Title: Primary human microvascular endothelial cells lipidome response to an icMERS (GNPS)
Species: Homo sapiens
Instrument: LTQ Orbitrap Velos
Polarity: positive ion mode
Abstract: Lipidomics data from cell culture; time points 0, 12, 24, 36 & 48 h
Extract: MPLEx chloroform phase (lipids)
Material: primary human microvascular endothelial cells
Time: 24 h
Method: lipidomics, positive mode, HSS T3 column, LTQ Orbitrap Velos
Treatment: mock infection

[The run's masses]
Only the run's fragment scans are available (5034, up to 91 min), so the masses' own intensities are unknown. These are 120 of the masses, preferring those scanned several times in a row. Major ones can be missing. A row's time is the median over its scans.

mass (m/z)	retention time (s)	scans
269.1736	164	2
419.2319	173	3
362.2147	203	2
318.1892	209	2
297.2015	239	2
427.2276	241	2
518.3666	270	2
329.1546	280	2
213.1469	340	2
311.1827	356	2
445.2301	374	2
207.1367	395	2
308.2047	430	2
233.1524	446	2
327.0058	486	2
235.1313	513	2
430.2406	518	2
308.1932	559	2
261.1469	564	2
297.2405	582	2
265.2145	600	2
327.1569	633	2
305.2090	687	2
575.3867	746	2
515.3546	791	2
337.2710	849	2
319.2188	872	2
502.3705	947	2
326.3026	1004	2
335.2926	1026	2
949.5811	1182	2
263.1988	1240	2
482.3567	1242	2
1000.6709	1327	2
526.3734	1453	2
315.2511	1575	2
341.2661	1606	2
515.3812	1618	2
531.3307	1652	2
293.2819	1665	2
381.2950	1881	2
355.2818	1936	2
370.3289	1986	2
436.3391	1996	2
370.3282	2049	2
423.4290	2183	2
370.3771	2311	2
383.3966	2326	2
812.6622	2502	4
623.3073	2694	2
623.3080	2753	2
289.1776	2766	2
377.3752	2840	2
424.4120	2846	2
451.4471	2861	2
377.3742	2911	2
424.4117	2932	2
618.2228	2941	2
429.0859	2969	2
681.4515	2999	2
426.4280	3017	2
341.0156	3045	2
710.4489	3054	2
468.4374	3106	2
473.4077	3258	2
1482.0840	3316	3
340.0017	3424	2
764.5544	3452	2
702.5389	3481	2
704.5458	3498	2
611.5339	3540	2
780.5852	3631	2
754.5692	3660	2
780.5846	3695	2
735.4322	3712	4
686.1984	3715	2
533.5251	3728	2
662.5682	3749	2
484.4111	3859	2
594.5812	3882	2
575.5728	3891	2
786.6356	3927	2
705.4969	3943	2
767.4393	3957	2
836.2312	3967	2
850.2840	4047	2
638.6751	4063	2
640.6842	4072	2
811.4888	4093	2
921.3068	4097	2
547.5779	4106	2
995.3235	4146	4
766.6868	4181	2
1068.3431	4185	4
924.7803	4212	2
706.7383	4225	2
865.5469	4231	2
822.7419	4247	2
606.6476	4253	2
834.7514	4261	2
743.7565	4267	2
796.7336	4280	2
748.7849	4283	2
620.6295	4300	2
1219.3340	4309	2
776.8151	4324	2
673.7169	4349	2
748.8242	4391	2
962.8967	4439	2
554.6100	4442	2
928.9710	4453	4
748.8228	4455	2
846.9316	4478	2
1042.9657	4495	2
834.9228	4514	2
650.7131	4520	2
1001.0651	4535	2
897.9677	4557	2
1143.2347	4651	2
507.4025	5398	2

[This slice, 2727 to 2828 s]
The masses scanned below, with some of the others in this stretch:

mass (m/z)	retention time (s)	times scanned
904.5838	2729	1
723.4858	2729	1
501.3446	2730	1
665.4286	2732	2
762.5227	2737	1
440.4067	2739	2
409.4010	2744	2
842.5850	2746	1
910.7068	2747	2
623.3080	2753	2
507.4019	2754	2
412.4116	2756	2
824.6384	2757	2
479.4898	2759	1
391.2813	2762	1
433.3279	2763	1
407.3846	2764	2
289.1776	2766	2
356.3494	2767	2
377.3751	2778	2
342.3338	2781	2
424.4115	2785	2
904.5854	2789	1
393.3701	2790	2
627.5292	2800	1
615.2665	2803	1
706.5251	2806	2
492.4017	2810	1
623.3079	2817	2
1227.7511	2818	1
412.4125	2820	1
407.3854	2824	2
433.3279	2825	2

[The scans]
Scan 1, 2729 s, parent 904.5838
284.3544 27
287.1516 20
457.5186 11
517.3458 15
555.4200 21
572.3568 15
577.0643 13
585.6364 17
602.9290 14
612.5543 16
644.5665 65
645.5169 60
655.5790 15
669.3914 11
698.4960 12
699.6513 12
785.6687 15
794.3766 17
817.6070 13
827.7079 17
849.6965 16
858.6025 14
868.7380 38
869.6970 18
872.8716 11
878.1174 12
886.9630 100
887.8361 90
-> Ion formula probably C47H87NO13P+.

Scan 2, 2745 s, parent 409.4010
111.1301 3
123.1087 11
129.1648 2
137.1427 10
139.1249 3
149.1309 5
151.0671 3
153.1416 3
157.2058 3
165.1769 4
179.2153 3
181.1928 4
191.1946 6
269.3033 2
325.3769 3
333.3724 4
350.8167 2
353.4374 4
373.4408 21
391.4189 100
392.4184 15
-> The ion is C27H53O2+. A better scan would help confirm this. Some main peaks are unassigned, so the spectrum may be mixed.

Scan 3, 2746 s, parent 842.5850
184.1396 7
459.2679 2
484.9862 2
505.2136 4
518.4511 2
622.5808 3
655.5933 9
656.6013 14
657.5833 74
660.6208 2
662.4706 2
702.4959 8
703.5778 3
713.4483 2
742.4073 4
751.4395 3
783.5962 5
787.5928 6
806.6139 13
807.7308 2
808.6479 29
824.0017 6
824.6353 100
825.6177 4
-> Ion formula probably C46H85NO10P+. Some main peaks are unassigned, so the spectrum may be mixed.

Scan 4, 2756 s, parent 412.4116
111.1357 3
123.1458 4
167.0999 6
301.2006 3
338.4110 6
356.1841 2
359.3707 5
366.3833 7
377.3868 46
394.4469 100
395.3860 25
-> Neutral losses: NH3 to 395.3860. Ion formula probably C26H54NO2+. Some main peaks are unassigned, so the spectrum may be mixed.

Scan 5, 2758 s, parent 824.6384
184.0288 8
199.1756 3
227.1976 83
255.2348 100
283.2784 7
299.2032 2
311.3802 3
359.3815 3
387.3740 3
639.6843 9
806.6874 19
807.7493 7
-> The ion is C44H90NO12+. A better scan would help confirm this. Some main peaks are unassigned, so the spectrum may be mixed.

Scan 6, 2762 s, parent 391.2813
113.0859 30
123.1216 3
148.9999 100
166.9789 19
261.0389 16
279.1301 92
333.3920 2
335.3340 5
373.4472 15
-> The ion is C24H39O4+. A better scan would help confirm this. Some main peaks are unassigned, so the spectrum may be mixed.

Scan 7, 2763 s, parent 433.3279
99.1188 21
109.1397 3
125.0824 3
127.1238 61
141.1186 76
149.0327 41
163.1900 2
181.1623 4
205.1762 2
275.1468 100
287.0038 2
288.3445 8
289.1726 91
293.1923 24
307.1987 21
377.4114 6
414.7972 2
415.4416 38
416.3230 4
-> The ion is C27H45O4+. A better scan would help confirm this. Some main peaks are unassigned, so the spectrum may be mixed.

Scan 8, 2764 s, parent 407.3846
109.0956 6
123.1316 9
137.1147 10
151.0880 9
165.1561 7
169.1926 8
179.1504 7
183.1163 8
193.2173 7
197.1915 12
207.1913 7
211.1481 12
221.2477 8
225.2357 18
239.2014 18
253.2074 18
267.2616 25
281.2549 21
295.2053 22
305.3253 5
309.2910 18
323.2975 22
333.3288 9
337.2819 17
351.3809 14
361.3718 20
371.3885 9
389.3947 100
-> The ion is C27H51O2+. A better scan would help confirm this. Some main peaks are unassigned, so the spectrum may be mixed.

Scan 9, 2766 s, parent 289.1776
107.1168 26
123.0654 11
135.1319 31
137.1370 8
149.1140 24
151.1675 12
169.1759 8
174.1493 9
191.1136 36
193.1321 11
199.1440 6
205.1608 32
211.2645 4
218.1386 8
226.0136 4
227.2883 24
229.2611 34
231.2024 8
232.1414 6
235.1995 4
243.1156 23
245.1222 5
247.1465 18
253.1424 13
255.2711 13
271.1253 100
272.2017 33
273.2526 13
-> Ion formula probably C18H25O3+. A better scan would help confirm this. Some main peaks are unassigned, so the spectrum may be mixed.

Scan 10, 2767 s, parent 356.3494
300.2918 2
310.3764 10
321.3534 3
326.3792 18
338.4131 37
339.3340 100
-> Ion formula probably C22H46NO2+. Some main peaks are unassigned, so the spectrum may be mixed.

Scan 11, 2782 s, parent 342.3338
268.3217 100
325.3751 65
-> The ion is C21H44NO2+. A better scan would help confirm this.

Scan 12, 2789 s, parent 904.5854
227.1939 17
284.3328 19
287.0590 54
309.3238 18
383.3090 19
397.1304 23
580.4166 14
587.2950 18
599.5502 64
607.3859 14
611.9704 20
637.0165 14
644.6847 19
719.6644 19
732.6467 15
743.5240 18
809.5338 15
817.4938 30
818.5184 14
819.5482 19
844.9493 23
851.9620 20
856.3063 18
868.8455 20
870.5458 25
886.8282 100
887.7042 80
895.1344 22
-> Ion formula probably C47H87NO13P+.

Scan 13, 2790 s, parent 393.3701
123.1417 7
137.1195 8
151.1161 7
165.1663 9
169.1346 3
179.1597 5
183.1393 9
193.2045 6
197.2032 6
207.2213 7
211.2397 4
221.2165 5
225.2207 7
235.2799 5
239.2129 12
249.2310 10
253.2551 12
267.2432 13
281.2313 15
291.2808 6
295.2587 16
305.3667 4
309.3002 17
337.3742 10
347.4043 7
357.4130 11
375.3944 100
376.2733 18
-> Ion formula probably C26H49O2+. A better scan would help confirm this. Some main peaks are unassigned, so the spectrum may be mixed.

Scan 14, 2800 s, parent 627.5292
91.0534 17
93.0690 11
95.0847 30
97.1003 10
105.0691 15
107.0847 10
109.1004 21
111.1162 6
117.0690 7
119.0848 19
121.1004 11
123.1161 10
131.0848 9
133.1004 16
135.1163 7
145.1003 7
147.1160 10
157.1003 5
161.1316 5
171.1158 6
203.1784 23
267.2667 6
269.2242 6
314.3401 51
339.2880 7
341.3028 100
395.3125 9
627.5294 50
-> Ion formula probably C41H71O4+.

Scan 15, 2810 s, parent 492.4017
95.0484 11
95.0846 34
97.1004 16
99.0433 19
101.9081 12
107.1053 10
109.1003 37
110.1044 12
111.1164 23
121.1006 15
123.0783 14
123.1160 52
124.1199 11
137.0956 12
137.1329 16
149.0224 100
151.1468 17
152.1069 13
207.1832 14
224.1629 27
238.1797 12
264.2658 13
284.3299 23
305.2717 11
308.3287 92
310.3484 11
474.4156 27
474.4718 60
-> Ion formula probably C30H54NO4+. Confidence 0.81.

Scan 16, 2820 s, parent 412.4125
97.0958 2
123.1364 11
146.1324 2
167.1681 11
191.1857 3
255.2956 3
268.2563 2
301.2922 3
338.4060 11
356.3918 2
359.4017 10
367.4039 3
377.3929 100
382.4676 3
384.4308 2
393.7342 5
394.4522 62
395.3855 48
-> Neutral losses: NH3 to 395.3855. Ion formula probably C26H54NO2+. Some main peaks are unassigned, so the spectrum may be mixed.

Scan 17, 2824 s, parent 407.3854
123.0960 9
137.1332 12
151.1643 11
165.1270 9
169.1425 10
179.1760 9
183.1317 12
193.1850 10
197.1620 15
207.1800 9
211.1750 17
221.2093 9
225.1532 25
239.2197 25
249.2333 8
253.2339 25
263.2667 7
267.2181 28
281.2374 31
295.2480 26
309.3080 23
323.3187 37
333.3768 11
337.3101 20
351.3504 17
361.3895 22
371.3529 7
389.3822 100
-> The ion is C27H51O2+. A better scan would help confirm this. Some main peaks are unassigned, so the spectrum may be mixed.

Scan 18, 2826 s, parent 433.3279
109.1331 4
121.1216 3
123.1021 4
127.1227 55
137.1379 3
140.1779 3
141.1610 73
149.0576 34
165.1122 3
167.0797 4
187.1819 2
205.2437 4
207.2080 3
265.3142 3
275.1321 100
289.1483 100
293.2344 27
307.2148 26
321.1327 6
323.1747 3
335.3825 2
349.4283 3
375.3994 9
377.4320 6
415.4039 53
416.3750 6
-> The ion is C27H45O4+. A better scan would help confirm this. Some main peaks are unassigned, so the spectrum may be mixed.

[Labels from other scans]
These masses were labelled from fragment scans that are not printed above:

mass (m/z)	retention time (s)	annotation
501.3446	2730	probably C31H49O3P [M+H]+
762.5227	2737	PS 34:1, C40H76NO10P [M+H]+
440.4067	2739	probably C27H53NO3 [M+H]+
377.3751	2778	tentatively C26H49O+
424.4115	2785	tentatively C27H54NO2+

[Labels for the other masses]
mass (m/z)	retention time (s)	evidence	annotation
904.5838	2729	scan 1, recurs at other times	tentatively C47H87NO13P+ (perhaps background, or a peak's tail)
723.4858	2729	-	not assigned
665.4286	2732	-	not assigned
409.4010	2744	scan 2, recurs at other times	probably C27H53O2+ (the spectrum may be mixed) (perhaps background, or a peak's tail)
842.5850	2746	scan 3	tentatively C46H85NO10P+ (the spectrum may be mixed)
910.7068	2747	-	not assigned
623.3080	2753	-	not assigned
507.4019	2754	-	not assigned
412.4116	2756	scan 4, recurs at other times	tentatively C26H54NO2+ (the spectrum may be mixed) (perhaps background, or a peak's tail)
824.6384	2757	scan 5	probably C44H90NO12+ (the spectrum may be mixed)
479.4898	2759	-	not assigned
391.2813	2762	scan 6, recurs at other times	probably C24H39O4+ (the spectrum may be mixed) (perhaps background, or a peak's tail)
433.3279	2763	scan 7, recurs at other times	probably C27H45O4+ (the spectrum may be mixed) (perhaps background, or a peak's tail)
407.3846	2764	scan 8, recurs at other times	probably C27H51O2+ (the spectrum may be mixed) (perhaps background, or a peak's tail)
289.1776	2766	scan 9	tentatively C18H25O3+ (the spectrum may be mixed)
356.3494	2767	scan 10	tentatively C22H46NO2+ (the spectrum may be mixed)
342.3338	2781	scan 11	probably C21H44NO2+
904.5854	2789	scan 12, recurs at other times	tentatively C47H87NO13P+ (perhaps background, or a peak's tail)
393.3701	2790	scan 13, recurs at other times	tentatively C26H49O2+ (the spectrum may be mixed) (perhaps background, or a peak's tail)
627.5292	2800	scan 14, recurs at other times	tentatively C41H71O4+ (perhaps background, or a peak's tail)
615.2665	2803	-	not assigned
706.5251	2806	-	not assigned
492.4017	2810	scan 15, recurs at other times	tentatively C30H54NO4+ (perhaps background, or a peak's tail)
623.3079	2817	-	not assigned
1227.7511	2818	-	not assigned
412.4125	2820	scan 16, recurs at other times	tentatively C26H54NO2+ (the spectrum may be mixed) (perhaps background, or a peak's tail)
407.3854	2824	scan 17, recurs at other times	probably C27H51O2+ (the spectrum may be mixed) (perhaps background, or a peak's tail)
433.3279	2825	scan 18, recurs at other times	probably C27H45O4+ (the spectrum may be mixed) (perhaps background, or a peak's tail)